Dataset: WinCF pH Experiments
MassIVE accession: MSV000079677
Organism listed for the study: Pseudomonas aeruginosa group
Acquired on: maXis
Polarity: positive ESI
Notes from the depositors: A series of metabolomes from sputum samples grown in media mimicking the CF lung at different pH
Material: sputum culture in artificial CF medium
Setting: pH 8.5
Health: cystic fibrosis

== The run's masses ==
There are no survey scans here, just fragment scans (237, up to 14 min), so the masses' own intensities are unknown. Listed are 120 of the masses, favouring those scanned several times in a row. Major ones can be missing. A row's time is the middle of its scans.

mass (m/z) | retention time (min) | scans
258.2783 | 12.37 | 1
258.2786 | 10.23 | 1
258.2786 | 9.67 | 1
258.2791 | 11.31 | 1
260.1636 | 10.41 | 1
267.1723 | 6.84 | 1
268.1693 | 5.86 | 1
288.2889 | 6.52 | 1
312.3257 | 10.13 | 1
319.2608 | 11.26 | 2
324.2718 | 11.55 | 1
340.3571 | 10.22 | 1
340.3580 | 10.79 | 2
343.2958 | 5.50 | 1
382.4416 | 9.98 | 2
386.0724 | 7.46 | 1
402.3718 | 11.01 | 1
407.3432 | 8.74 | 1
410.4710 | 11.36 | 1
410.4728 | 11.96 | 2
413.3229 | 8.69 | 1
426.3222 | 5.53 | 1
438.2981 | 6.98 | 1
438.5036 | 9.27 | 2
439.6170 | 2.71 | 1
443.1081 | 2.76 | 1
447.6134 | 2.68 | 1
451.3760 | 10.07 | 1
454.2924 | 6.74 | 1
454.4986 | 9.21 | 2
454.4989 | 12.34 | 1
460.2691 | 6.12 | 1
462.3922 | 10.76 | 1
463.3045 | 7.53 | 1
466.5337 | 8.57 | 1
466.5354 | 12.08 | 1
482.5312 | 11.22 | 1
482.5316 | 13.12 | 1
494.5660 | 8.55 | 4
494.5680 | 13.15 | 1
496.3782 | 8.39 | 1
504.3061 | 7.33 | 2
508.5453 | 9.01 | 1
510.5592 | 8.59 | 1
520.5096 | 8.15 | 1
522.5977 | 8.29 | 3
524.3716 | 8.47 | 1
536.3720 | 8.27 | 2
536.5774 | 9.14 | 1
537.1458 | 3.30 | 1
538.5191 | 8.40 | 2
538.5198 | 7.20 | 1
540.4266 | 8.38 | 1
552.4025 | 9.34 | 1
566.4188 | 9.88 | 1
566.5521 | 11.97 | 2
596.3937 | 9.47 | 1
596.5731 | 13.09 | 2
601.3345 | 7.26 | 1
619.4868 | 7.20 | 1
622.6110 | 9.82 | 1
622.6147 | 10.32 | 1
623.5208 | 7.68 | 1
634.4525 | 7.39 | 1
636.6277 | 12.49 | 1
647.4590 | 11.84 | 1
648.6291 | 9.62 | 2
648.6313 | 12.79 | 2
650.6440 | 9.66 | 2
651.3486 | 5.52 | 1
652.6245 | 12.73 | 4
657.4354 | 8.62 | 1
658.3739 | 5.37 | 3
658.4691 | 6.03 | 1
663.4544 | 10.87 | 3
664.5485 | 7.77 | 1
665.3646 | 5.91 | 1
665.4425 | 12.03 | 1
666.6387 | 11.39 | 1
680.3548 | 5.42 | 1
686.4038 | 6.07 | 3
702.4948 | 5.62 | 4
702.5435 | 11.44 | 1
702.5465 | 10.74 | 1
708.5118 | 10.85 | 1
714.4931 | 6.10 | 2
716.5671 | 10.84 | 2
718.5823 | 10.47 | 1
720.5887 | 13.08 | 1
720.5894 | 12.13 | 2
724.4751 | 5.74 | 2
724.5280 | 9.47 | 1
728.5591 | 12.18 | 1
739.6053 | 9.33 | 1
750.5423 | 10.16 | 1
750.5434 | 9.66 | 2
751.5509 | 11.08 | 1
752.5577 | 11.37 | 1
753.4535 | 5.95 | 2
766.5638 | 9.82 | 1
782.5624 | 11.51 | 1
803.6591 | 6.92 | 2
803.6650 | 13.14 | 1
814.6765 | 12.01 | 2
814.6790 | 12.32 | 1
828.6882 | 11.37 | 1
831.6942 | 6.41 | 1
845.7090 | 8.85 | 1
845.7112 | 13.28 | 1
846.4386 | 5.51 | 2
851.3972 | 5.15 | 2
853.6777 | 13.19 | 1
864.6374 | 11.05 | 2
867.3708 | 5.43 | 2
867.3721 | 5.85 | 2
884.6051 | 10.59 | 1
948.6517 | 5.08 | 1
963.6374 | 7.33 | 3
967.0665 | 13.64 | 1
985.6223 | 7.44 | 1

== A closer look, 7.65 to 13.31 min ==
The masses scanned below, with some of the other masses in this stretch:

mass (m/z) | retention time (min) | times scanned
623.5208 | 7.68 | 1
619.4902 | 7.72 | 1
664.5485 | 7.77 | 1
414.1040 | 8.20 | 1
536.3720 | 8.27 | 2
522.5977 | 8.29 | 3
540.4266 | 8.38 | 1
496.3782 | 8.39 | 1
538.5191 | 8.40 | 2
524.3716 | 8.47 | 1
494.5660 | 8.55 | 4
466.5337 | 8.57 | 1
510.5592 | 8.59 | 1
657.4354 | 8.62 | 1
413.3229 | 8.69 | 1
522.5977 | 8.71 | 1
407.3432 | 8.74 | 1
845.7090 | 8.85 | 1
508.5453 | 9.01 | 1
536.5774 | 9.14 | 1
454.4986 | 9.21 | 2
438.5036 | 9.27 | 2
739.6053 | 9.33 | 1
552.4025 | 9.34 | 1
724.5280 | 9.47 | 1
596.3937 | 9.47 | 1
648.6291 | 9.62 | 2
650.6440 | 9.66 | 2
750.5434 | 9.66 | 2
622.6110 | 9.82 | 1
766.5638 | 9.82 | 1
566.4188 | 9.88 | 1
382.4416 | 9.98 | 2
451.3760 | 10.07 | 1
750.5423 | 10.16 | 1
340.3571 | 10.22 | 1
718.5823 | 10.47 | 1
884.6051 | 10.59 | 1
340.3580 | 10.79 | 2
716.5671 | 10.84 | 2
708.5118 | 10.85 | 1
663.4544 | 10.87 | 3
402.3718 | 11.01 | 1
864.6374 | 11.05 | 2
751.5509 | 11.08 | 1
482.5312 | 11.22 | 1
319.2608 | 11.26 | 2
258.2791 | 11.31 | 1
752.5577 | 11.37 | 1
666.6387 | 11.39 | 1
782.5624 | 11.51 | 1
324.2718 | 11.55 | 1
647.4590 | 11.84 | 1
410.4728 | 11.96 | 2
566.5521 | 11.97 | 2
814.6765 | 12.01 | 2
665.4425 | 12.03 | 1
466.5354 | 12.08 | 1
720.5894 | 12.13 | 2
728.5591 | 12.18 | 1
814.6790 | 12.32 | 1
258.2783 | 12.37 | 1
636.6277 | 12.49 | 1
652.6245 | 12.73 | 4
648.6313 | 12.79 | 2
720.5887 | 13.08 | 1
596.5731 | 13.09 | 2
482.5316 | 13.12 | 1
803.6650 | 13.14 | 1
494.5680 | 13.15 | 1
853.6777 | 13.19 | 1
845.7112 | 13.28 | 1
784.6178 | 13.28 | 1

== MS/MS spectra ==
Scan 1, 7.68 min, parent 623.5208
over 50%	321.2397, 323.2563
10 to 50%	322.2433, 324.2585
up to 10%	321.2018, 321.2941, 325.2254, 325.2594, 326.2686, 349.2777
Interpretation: The ion is C36H72NaO6+. (p = 0.94).
Assigned peaks:
321.2397 C18H34NaO3+

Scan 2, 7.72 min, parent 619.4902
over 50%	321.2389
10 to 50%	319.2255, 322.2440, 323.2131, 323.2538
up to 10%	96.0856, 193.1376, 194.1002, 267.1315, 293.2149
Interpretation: Ion formula probably C38H67O6+. A better scan would help confirm this. Much of the strong signal is not assigned to this ion.

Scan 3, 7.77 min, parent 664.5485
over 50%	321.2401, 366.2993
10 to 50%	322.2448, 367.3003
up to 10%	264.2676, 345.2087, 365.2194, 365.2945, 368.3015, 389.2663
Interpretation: Ion formula probably C40H74NO6+. A better scan would help confirm this. (p = 0.76).
Assigned peaks:
366.2993 C22H40NO3+
321.2401 C20H33O3+
264.2676 C18H34N+

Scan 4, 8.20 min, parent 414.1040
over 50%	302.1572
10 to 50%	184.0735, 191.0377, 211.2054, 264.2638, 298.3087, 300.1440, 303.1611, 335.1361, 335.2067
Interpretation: Unknown.

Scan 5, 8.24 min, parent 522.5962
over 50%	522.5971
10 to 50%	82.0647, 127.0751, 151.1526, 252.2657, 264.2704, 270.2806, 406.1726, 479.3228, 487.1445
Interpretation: Ion formula probably C36H76N+. Much of the strong signal is not assigned to this ion.

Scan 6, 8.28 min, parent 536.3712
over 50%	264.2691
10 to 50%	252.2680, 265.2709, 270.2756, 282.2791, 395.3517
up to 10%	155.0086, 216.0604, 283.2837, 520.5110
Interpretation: Ion formula probably C27H55NO7P+. (p = 0.57).
Assigned peaks:
395.3517 C25H47O3+ (C2H8NO4P lost)
282.2791 C18H36NO+
264.2691 C18H34N+
252.2680 C17H34N+

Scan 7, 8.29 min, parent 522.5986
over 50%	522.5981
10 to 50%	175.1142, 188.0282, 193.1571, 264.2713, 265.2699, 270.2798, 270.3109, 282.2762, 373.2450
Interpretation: Ion formula probably C36H76N+. A better scan would help confirm this. Much of the strong signal is not assigned to this ion.

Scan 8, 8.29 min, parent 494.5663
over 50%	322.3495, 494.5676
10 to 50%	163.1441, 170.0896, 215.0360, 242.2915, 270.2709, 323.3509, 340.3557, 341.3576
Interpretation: Ion formula probably C34H72N+. Much of the strong signal is not assigned to this ion.

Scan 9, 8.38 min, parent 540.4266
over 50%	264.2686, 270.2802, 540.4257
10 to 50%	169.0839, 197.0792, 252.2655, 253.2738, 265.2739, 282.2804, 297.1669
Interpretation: Ion formula probably C31H58NO6+. A better scan would help confirm this. (p = 0.64).
Assigned peaks:
540.4257 C31H58NO6+ (precursor)
282.2804 C18H36NO+
270.2802 C17H36NO+
264.2686 C18H34N+

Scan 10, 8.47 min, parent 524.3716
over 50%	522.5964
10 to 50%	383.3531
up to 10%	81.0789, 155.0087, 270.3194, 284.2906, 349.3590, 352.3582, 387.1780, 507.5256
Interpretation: Ion formula probably C26H55NO7P+. Much of the strong signal is not assigned to this ion.

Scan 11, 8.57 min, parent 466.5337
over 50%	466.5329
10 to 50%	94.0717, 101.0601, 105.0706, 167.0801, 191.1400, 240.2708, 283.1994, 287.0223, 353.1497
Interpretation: Ion formula probably C32H68N+. Much of the strong signal is not assigned to this ion.

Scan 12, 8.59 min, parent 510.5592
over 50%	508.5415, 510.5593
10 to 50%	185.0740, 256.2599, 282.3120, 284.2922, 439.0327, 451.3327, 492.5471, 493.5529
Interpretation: Ion formula probably C34H72NO+. A better scan would help confirm this.

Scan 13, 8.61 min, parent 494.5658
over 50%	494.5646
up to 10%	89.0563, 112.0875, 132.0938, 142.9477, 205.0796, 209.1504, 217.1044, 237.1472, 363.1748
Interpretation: Ion formula probably C34H72N+.

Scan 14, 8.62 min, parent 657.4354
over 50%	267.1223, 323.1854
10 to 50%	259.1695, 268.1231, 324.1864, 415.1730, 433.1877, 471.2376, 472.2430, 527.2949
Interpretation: Tentatively CC(C)(C)c1cc(CCC(=O)OCC(CO)(CO)COC(=O)CCc2cc(C(C)(C)C)c(O)c(C(C)(C)C)c2)cc(C(C)(C)C)c1O or a related isomer (C39H60O8, [M+H]+). (p = 0.51).
Assigned peaks:
472.2430 C27H36O7+•
471.2376 C27H35O7+ (C12H26O lost)
433.1877 C23H29O8+
415.1730 C23H27O7+
323.1854 C18H27O5+
267.1223 C14H19O5+
259.1695 C17H23O2+
Ranked candidates for C39H60O8 [M+H]+:
CC(C)(C)c1cc(CCC(=O)OCC(CO)(CO)COC(=O)CCc2cc(C(C)(C)C)c(O)c(C(C)(C)C)c2)cc(C(C)(C)C)c1O (41%)
CC(C)(C)c1cc(CCC(=O)OCC(C)(COC(=O)CCc2cc(C(C)(C)C)c(O)c(C(C)(C)C)c2)C(O)O)cc(C(C)(C)C)c1O (7%)
something else (52%)

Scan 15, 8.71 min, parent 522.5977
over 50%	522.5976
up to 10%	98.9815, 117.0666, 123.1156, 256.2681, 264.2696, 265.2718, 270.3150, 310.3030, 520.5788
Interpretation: Ion formula probably C36H76N+.

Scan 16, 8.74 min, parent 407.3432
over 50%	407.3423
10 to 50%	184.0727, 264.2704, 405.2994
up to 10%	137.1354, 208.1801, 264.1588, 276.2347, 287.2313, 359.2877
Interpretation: No confident match or formula.

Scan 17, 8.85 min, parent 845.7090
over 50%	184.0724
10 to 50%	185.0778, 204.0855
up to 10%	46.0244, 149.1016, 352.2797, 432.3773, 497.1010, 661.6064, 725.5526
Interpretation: C48H98N2O7P+; most likely C48H94NO7P as [M+NH4]+. No structure assigned. (p = 0.74)

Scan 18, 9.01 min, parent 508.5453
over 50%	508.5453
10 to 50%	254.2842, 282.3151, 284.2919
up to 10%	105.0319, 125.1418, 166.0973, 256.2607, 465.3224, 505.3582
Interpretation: Ion formula probably C34H70NO+.

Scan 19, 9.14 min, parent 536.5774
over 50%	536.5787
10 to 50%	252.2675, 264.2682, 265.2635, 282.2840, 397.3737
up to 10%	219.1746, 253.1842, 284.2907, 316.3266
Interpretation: Ion formula probably C36H74NO+. A better scan would help confirm this.

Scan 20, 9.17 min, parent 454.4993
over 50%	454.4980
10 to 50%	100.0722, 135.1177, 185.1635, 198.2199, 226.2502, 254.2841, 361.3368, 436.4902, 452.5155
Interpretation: Ion formula probably C30H64NO+. Much of the strong signal is not assigned to this ion.

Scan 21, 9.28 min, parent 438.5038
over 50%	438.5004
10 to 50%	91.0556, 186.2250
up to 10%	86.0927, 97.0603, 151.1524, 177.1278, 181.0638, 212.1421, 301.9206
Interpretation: Ion formula probably C30H64N+. A better scan would help confirm this.

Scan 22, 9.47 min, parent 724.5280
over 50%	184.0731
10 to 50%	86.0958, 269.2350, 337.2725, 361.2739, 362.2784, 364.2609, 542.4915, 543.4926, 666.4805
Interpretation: Ion formula probably C41H75NO7P+. (p = 0.74).
Assigned peaks:
666.4805 C38H69NO6P+ (C3H6O lost)
542.4915 C36H64NO2+ (C5H11O5P lost)
361.2739 C23H37O3+
337.2725 C21H37O3+
86.0958 C5H12N+

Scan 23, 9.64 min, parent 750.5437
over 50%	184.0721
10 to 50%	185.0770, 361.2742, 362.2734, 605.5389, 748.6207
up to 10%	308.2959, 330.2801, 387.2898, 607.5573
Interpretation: C43H77NO7P+; most likely C43H76NO7P as [M+H]+. No structure assigned. (p = 0.74). Likely class: Glycerophospholipids.
Assigned peaks:
387.2898 C25H39O3+
361.2742 C23H37O3+
330.2801 C22H36NO+
308.2959 C20H38NO+

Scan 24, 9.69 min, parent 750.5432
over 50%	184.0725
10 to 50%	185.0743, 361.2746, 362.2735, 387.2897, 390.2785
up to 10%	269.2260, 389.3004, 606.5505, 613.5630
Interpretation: The ion is C43H77NO7P+. (p = 0.96).
Assigned peaks:
387.2897 C25H39O3+
361.2746 C23H37O3+
269.2260 C20H29+

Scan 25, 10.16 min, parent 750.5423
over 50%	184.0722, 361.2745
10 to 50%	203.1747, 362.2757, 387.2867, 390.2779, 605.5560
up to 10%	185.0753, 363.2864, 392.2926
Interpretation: The ion is C43H77NO7P+. (p = 0.98).
Assigned peaks:
605.5560 C42H71NO+•
387.2867 C25H39O3+
361.2745 C23H37O3+

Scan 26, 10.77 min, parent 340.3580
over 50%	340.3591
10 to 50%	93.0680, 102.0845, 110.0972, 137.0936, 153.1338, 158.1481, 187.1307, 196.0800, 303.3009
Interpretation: Ion formula probably C22H46NO+. A better scan would help confirm this. Much of the strong signal is not assigned to this ion.

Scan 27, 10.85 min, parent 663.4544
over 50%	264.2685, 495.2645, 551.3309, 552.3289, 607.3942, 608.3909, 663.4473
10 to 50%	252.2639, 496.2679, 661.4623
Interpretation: Losses from the precursor: C4H8 to 607.3942.

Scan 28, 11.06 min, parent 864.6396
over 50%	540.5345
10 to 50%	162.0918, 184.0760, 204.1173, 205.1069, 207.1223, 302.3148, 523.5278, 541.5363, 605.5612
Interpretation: Ion formula probably C46H90NO13+. (p = 0.85).
Assigned peaks:
605.5612 C43H73O+
540.5345 C34H70NO3+
207.1223 C9H19O5+
205.1069 C9H17O5+
162.0918 C10H12NO+

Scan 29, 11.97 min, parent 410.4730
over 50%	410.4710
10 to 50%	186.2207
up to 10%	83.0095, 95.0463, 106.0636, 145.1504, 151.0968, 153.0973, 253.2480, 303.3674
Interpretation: Ion formula probably C28H60N+.

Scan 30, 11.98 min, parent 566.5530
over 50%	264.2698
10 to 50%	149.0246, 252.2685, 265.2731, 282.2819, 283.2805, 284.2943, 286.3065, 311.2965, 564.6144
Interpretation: Likely the lipid Cer 36:1;O2 (C36H71NO3, [M+H]+).

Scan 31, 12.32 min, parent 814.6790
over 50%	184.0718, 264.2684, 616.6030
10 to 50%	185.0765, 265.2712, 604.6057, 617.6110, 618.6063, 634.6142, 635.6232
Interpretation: Losses from the precursor: C6H12O6 to 634.6142.

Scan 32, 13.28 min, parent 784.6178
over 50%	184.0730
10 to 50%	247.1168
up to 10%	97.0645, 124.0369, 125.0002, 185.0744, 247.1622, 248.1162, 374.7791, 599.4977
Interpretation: The ion is best explained as C45H87NO7P+.
Assigned peaks:
125.0002 C2H6O4P+
97.0645 C6H9O+

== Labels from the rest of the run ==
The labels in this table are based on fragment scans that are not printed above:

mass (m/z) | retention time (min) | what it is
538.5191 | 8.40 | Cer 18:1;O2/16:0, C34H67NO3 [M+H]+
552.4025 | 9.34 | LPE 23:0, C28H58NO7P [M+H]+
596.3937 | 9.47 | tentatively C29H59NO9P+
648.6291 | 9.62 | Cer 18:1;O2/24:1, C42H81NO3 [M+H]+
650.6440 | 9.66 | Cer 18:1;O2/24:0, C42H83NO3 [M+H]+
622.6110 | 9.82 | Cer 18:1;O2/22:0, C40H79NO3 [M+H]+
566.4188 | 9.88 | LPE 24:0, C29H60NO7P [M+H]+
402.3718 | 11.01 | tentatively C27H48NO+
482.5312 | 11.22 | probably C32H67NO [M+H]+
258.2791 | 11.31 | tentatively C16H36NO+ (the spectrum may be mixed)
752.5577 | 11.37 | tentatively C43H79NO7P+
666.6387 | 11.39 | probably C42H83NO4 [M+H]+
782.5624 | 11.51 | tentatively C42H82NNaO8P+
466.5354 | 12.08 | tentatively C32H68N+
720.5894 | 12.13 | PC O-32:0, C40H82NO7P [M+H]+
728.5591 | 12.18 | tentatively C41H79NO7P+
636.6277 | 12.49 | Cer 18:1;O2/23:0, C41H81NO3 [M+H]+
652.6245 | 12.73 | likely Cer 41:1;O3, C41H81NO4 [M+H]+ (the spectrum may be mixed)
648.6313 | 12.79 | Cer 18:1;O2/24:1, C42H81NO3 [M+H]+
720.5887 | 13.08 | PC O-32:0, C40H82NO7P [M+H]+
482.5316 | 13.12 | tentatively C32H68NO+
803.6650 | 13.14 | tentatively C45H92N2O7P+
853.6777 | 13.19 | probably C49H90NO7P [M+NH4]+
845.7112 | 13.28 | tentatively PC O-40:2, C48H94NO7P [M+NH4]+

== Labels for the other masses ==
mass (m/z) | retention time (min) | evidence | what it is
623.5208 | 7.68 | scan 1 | C36H72NaO6+
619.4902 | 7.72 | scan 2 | tentatively C38H67O6+ (the spectrum may be mixed)
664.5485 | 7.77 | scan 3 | tentatively C40H74NO6+
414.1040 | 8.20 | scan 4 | unlabelled
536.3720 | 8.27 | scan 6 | tentatively C27H55NO7P+
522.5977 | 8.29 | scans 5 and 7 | tentatively C36H76N+ (the spectrum may be mixed)
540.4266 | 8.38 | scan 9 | tentatively C31H58NO6+
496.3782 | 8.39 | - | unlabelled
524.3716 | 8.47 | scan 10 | tentatively C26H55NO7P+ (the spectrum may be mixed)
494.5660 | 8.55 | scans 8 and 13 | tentatively C34H72N+ (the spectrum may be mixed)
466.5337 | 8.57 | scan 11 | tentatively C32H68N+ (the spectrum may be mixed)
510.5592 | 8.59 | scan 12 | tentatively C34H72NO+
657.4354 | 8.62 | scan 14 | tentatively CC(C)(C)c1cc(CCC(=O)OCC(CO)(CO)COC(=O)CCc2cc(C(C)(C)C)c(O)c(C(C)(C)C)c2)cc(C(C)(C)C)c1O or an isomer, C39H60O8 [M+H]+, usually a lab contaminant
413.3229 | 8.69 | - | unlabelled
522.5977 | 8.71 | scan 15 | tentatively C36H76N+
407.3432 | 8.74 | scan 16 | unlabelled
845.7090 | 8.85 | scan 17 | probably C48H94NO7P [M+NH4]+
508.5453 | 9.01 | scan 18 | tentatively C34H70NO+
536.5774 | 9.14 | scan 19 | tentatively C36H74NO+
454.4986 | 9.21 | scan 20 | tentatively C30H64NO+ (the spectrum may be mixed)
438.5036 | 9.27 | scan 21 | tentatively C30H64N+
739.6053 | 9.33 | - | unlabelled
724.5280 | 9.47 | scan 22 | tentatively C41H75NO7P+
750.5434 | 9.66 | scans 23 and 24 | probably C43H76NO7P [M+H]+
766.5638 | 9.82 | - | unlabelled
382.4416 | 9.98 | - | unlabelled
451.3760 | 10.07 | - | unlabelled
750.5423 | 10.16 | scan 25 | C43H77NO7P+
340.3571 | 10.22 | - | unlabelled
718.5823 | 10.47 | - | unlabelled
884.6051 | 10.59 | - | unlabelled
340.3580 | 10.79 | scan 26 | tentatively C22H46NO+ (the spectrum may be mixed)
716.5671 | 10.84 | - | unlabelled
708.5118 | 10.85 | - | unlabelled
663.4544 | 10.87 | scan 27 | unlabelled
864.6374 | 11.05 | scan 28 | tentatively C46H90NO13+
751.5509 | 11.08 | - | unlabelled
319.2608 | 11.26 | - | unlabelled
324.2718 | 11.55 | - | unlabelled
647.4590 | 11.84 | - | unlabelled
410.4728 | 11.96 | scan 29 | tentatively C28H60N+
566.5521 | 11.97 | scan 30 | likely Cer 36:1;O2, C36H71NO3 [M+H]+
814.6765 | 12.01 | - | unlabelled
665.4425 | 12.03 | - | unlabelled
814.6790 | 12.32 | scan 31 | unlabelled
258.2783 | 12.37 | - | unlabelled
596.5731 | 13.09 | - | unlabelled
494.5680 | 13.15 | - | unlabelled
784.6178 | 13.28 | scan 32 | C45H87NO7P+